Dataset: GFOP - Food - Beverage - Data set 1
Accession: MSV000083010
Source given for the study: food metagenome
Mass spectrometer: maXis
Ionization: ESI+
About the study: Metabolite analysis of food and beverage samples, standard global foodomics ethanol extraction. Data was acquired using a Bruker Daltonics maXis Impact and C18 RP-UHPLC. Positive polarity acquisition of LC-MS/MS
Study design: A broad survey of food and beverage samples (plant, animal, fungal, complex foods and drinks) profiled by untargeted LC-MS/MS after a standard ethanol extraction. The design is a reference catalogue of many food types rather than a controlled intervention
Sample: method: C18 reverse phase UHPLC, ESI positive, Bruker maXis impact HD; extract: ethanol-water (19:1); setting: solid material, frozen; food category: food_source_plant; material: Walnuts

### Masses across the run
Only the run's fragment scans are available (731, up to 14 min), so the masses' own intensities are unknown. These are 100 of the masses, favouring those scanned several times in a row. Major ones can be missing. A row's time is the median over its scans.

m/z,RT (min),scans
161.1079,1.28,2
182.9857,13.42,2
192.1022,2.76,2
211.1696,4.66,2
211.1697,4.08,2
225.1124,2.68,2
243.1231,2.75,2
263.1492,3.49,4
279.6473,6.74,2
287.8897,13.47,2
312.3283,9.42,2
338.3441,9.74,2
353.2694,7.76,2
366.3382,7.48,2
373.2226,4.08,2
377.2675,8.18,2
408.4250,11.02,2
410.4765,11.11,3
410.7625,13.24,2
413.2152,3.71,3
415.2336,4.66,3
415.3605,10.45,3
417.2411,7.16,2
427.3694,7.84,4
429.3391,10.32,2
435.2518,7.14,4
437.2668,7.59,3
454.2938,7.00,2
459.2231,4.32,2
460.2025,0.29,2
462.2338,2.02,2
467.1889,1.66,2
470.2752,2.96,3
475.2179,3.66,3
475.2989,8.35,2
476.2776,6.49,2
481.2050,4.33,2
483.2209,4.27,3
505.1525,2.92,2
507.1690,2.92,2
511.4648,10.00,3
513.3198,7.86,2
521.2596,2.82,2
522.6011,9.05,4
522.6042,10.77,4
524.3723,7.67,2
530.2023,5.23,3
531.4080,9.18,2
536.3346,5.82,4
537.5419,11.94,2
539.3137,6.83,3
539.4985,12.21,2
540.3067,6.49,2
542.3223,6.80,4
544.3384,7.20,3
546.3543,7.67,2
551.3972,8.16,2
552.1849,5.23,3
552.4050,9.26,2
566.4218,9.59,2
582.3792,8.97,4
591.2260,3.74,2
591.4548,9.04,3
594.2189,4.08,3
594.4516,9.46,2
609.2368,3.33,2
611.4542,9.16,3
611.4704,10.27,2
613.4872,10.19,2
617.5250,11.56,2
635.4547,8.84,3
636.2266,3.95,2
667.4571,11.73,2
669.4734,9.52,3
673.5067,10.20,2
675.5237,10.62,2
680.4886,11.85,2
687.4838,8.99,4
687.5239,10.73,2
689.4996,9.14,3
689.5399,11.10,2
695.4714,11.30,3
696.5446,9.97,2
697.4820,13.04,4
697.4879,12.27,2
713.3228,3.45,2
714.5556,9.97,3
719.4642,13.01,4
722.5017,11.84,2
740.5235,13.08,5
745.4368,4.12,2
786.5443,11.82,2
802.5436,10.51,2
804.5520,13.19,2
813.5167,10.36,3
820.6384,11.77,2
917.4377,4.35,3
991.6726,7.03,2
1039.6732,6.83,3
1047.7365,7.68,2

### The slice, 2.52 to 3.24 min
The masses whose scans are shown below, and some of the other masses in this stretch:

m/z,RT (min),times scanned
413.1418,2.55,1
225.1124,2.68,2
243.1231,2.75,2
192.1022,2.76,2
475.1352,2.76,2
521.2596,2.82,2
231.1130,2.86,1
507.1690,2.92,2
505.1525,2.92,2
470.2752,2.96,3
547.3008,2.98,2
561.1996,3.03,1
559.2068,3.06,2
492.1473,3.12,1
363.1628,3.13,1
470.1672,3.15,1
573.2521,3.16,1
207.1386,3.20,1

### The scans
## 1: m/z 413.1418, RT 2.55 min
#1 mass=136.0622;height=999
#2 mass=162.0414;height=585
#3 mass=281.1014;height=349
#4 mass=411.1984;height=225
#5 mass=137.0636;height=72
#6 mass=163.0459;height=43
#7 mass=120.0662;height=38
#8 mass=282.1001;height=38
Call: N6-Threonylcarbamoyladenosine, C15H20N6O8, [M+H]+, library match (level 2). SMILES CC(O)C(NC(=O)Nc1ncnc2c1ncn2C1OC(CO)C(O)C1O)C(=O)O. Belongs to Nucleosides, nucleotides, and analogues / Purine nucleosides.
Annotated peaks: 120.0662 C4H10NO3+ from *NC(C(=O)O)C(C)O; 136.0622 C5H6N5+ protonated adenine; 162.0414 C6H4N5O+; 282.1001 C14H12N5O2+

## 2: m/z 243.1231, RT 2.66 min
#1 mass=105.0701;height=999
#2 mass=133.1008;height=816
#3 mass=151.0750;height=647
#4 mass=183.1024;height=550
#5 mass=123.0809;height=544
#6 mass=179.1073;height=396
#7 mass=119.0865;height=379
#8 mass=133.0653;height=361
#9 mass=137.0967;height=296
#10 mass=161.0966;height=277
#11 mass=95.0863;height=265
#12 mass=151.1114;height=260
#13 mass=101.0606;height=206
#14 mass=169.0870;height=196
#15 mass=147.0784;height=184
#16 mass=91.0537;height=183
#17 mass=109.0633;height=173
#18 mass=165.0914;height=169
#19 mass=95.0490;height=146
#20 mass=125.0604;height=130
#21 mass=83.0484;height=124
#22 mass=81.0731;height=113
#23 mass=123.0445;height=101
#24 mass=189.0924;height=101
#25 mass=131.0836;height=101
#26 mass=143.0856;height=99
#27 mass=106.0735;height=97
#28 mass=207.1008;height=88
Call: C12H19O5+; most likely C12H18O5 as [M+H]+. No structure assigned.
Annotated peaks: 91.0537 C7H7+; 95.0490 C6H7O+; 95.0863 C7H11+; 101.0606 C5H9O2+; 105.0701 C8H9+; 119.0865 C9H11+; 123.0445 C7H7O2+; 123.0809 C8H11O+; 125.0604 C7H9O2+; 133.0653 C9H9O+; 133.1008 C10H13+; 137.0967 C9H13O+; 143.0856 C11H11+; 151.0750 C9H11O2+ (loss of C3H8O3); 151.1114 C10H15O+ (loss of C2H4O4); 161.0966 C11H13O+; 165.0914 C10H13O2+ (loss of C2H6O3); 169.0870 C9H13O3+ (loss of C3H6O2); 179.1073 C11H15O2+ (loss of CH2O2 + H2O); 183.1024 C10H15O3+ (loss of C2H4O2); 189.0924 C12H13O2+ (loss of 3 H2O)

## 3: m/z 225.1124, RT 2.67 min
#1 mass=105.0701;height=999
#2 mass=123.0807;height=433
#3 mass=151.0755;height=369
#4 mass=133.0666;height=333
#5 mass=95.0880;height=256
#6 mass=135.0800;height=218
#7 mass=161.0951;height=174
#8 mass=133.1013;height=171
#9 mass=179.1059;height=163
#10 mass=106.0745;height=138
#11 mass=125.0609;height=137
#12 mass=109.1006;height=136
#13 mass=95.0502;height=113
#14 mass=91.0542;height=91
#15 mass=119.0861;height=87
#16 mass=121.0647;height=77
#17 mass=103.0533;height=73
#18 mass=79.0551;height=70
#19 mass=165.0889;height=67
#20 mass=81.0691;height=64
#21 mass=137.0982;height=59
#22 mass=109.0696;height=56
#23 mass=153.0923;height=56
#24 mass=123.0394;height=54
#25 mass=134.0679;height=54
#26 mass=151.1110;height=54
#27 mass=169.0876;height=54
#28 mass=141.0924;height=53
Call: Elutes with scan 2, and together they fit one molecule, C12H18O5, as [M+H]+ there and [M+H-H2O]+ here. That would make the ion C12H17O4+.
Annotated peaks: 79.0551 C6H7+; 91.0542 C7H7+; 95.0502 C6H7O+; 105.0701 C8H9+; 109.1006 C8H13+; 119.0861 C9H11+; 121.0647 C8H9O+; 123.0807 C8H11O+; 125.0609 C7H9O2+; 133.1013 C10H13+ (loss of C2H4O4); 135.0800 C9H11O+ (loss of C3H6O3); 141.0924 C8H13O2+ (loss of C4H4O2); 151.0755 C9H11O2+ (loss of C3H6O2); 153.0923 C9H13O2+ (loss of C3H4O2)

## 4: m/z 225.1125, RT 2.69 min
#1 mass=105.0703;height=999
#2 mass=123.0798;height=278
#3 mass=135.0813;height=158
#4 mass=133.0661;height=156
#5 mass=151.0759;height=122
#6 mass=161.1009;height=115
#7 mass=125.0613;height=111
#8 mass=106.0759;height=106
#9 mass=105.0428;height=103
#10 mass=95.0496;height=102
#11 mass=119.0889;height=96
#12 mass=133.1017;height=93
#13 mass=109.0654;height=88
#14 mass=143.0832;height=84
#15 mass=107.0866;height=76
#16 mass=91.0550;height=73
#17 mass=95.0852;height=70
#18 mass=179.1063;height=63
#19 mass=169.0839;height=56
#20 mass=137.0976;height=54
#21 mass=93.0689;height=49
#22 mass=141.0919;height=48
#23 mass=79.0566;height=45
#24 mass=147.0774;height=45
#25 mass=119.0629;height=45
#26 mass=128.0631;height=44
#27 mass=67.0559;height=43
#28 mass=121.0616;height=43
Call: Comes out with scan 2, and together they fit one molecule, C12H18O5, as [M+H]+ there and [M+H-H2O]+ here. That would make the ion C12H17O4+.
Annotated peaks: 91.0550 C7H7+; 95.0496 C6H7O+; 95.0852 C7H11+; 105.0703 C8H9+; 107.0866 C8H11+; 109.0654 C7H9O+; 133.0661 C9H9O+ (loss of C3H8O3); 133.1017 C10H13+ (loss of C2H4O4); 135.0813 C9H11O+ (loss of C3H6O3); 141.0919 C8H13O2+ (loss of C4H4O2); 151.0759 C9H11O2+ (loss of C3H6O2)

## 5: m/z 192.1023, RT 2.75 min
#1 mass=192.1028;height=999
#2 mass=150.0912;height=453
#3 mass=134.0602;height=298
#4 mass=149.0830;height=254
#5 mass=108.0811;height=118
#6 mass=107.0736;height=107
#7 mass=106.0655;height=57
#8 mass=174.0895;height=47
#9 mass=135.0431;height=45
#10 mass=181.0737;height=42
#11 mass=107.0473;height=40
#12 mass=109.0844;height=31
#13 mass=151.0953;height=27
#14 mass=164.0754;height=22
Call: Ion formula C11H14NO2+; adduct and structure open.
Annotated peaks: 106.0655 C7H8N+ (loss of C4H6O2); 107.0736 C7H9N+•; 108.0811 C7H10N+ (loss of C4H4O2); 134.0602 C8H8NO+ (loss of C3H6O); 150.0912 C9H12NO+ (loss of C2H2O); 192.1028 precursor

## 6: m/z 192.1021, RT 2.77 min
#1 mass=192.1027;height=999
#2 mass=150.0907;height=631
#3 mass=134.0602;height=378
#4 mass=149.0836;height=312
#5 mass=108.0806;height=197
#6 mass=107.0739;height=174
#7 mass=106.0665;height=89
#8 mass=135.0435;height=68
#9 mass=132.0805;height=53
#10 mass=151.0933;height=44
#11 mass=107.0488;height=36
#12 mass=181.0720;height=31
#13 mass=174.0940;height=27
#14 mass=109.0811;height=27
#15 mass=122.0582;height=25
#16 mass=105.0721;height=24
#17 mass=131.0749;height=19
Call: Ion formula C11H14NO2+; adduct and structure open. This scan alone may not settle the call.
Annotated peaks: 107.0488 C7H7O+ (loss of C4H7NO); 107.0739 C7H9N+•; 108.0806 C7H10N+ (loss of C4H4O2); 132.0805 C9H10N+ (loss of C2H4O2); 134.0602 C8H8NO+ (loss of C3H6O); 149.0836 C9H11NO+•; 192.1027 precursor

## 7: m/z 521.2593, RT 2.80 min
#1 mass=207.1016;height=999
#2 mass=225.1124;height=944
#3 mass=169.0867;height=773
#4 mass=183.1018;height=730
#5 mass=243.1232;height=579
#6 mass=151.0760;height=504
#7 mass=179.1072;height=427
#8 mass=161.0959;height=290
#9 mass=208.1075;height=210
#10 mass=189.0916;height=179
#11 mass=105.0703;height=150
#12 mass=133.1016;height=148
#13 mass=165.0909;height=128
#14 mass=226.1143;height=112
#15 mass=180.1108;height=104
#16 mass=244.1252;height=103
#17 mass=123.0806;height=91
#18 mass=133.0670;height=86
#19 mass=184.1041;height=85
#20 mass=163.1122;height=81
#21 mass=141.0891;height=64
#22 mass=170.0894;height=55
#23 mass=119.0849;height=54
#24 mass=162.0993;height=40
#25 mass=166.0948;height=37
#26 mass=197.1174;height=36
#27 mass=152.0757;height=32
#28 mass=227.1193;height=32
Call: Ion formula C24H41O12+; adduct and structure open.
Annotated peaks: 105.0703 C8H9+; 123.0806 C8H11O+; 133.1016 C10H13+; 151.0760 C9H11O2+; 161.0959 C11H13O+; 163.1122 C11H15O+; 165.0909 C10H13O2+; 169.0867 C9H13O3+; 179.1072 C11H15O2+; 183.1018 C10H15O3+; 189.0916 C12H13O2+; 207.1016 C12H15O3+; 225.1124 C12H17O4+; 243.1232 C12H19O5+

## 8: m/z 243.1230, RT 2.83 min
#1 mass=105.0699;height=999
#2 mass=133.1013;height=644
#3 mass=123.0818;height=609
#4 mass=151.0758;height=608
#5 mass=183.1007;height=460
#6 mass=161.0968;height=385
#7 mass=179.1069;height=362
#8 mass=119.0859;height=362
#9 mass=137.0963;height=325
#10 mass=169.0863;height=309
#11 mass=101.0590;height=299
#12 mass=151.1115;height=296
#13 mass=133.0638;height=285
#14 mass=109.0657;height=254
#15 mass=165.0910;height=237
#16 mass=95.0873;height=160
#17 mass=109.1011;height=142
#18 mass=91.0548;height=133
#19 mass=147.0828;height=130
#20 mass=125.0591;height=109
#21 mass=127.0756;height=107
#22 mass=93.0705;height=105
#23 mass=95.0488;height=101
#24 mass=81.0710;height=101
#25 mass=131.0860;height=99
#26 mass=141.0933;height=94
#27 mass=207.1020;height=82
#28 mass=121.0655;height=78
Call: C12H19O5+; most likely C12H18O5 as [M+H]+. No structure assigned.
Annotated peaks: 81.0710 C6H9+; 91.0548 C7H7+; 93.0705 C7H9+; 95.0488 C6H7O+; 105.0699 C8H9+; 109.0657 C7H9O+; 109.1011 C8H13+; 119.0859 C9H11+; 121.0655 C8H9O+; 123.0818 C8H11O+; 127.0756 C7H11O2+; 131.0860 C10H11+; 133.1013 C10H13+; 137.0963 C9H13O+; 151.0758 C9H11O2+ (loss of C3H8O3); 151.1115 C10H15O+ (loss of C2H4O4); 161.0968 C11H13O+; 165.0910 C10H13O2+ (loss of C2H6O3); 169.0863 C9H13O3+ (loss of C3H6O2); 179.1069 C11H15O2+ (loss of CH2O2 + H2O); 207.1020 C12H15O3+ (loss of 2 H2O)

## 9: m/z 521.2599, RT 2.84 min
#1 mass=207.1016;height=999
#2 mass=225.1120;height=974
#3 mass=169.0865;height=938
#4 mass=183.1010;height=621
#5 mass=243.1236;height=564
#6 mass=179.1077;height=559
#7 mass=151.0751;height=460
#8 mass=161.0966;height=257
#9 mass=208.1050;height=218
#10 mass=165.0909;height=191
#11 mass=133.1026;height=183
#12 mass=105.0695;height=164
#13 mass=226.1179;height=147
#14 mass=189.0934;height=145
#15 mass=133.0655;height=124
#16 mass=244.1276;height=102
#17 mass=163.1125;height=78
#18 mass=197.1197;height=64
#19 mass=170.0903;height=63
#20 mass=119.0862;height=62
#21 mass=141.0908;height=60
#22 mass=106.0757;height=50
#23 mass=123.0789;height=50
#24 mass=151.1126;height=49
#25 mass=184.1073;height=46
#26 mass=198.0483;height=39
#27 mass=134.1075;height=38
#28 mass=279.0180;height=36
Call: Ion formula C24H41O12+; adduct and structure open.
Annotated peaks: 105.0695 C8H9+; 119.0862 C9H11+; 133.0655 C9H9O+; 133.1026 C10H13+; 141.0908 C8H13O2+; 151.0751 C9H11O2+; 151.1126 C10H15O+; 161.0966 C11H13O+; 163.1125 C11H15O+; 165.0909 C10H13O2+; 169.0865 C9H13O3+; 179.1077 C11H15O2+; 207.1016 C12H15O3+; 225.1120 C12H17O4+; 243.1236 C12H19O5+

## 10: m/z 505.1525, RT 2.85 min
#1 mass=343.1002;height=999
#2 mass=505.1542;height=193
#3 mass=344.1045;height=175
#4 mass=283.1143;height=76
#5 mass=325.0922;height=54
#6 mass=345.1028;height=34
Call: Losses from the precursor: C6H10O5 to 343.1002. Tentative formulas, best first: C23H30NaO9S+ 0.12.

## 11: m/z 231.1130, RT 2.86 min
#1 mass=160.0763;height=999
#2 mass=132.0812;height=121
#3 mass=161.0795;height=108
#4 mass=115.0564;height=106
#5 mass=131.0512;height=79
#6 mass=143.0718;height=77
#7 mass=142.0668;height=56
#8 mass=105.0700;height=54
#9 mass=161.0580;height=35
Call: C13H15N2O2+; most likely C13H14N2O2 as [M+H]+. No structure assigned.
Annotated peaks: 105.0700 C8H9+; 132.0812 C9H10N+ (loss of C4H5NO2); 160.0763 C10H10NO+ (loss of C3H5NO)

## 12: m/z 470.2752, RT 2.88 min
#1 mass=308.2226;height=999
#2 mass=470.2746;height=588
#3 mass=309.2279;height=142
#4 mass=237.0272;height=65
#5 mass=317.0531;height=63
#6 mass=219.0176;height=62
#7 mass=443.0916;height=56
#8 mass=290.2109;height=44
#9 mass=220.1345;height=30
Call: C24H40NO8+; most likely C24H39NO8 as [M+H]+. No structure assigned.
Annotated peaks: 308.2226 C18H30NO3+; 470.2746 precursor

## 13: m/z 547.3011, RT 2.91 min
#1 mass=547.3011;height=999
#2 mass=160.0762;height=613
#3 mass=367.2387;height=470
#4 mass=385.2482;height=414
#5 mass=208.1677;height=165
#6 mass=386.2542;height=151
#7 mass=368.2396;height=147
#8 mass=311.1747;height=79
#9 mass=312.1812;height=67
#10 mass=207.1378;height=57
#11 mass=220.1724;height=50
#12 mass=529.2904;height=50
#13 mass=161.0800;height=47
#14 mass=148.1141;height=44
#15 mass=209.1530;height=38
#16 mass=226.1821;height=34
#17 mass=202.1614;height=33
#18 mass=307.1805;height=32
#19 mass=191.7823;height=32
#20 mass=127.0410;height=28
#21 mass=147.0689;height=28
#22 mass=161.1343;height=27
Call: Losses from the precursor: C6H10O5 to 385.2482, C6H12O6 to 367.2387.

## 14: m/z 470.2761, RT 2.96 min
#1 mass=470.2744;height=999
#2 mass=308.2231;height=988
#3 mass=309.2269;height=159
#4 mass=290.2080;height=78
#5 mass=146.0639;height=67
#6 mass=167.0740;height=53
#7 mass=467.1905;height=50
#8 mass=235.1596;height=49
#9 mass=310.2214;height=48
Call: C24H40NO8+; most likely C24H39NO8 as [M+H]+. No structure assigned.
Annotated peaks: 308.2231 C18H30NO3+; 470.2744 precursor

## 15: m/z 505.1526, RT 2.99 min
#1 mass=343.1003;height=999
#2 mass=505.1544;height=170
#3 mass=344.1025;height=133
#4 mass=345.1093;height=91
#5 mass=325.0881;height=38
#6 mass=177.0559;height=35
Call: Losses from the precursor: C6H10O5 to 343.1003. Tentative formulas, best first: C23H30NaO9S+ 0.12.

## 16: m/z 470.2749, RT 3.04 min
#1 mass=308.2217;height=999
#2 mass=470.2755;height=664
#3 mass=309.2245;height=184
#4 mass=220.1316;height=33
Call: C24H40NO8+; most likely C24H39NO8 as [M+H]+. No structure assigned.
Annotated peaks: 308.2217 C18H30NO3+; 470.2755 precursor

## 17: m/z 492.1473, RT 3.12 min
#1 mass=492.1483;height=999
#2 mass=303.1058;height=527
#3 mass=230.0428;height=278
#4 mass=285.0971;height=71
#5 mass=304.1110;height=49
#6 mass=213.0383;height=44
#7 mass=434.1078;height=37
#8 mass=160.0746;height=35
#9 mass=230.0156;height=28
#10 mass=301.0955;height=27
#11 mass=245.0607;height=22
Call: Tentative composition C21H27NNaO11+. This ion alone may not settle the call.
Annotated peaks: 160.0746 C8H11NNaO+; 213.0383 C7H10NaO6+; 230.0156 C4H8NO10+; 230.0428 C10H9NNaO4+; 245.0607 C17H9O2+; 285.0971 C13H17O7+; 303.1058 C11H20NaO8+; 492.1483 precursor

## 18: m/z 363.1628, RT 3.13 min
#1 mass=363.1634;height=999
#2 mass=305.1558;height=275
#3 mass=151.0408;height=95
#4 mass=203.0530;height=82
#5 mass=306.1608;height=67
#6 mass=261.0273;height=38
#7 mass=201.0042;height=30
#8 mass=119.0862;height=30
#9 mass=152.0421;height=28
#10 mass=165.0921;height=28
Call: Low-mass fragments fit 165.0921 C10H13O2+, 119.0862 C9H11+.

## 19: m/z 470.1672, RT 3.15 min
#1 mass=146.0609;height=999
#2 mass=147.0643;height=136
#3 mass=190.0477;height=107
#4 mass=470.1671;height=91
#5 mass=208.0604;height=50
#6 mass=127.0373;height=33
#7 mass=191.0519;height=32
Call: Tentative composition C21H28NO11+.
Annotated peaks: 146.0609 C9H8NO+; 208.0604 C10H10NO4+; 470.1671 precursor

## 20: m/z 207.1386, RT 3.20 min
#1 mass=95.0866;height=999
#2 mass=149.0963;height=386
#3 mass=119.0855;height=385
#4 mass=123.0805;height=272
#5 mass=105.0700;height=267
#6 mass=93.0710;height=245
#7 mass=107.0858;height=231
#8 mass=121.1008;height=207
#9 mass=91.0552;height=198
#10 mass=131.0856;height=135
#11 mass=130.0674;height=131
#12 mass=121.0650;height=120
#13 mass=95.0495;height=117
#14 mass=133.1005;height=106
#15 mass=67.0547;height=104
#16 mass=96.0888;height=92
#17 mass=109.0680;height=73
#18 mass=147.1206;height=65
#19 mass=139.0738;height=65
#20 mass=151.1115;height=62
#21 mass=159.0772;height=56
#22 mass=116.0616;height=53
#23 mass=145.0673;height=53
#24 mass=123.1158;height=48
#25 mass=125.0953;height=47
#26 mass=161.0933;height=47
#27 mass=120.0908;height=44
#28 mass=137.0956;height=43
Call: Ion formula C13H19O2+; adduct and structure open. May be an in-source fragment.
Annotated peaks: 67.0547 C5H7+; 91.0552 C7H7+; 93.0710 C7H9+; 95.0495 C6H7O+; 95.0866 C7H11+; 105.0700 C8H9+; 107.0858 C8H11+; 119.0855 C9H11+ (loss of C4H8O2); 121.0650 C8H9O+ (loss of C5H10O); 121.1008 C9H13+ (loss of C4H6O2); 123.0805 C8H11O+ (loss of C5H8O); 131.0856 C10H11+ (loss of C3H8O2); 149.0963 C10H13O+ (loss of C3H6O); 151.1115 C10H15O+ (loss of C3H4O)

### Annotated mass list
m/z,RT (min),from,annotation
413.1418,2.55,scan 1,"putatively N6-Threonylcarbamoyladenosine, C15H20N6O8 [M+H]+"
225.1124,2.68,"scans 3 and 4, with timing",probably [M+H-H2O]+ of the molecule that gives 243.1231 (C12H18O5)
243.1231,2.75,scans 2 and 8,probably C12H18O5 [M+H]+
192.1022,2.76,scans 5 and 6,C11H14NO2+
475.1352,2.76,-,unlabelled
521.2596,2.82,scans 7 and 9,C24H41O12+
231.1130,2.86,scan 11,probably C13H14N2O2 [M+H]+
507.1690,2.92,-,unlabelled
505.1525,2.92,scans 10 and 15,unlabelled
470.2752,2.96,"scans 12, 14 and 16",probably C24H39NO8 [M+H]+
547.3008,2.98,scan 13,unlabelled
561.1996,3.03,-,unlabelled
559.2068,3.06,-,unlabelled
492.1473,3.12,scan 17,tentatively C21H27NNaO11+
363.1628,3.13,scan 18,unlabelled
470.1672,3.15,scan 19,tentatively C21H28NO11+
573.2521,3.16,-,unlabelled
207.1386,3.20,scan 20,C13H19O2+

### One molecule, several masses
- At 2.75 min, 2 masses probably come from one molecule, C12H18O5: 243.1231 [M+H]+ and 225.1124 [M+H-H2O]+.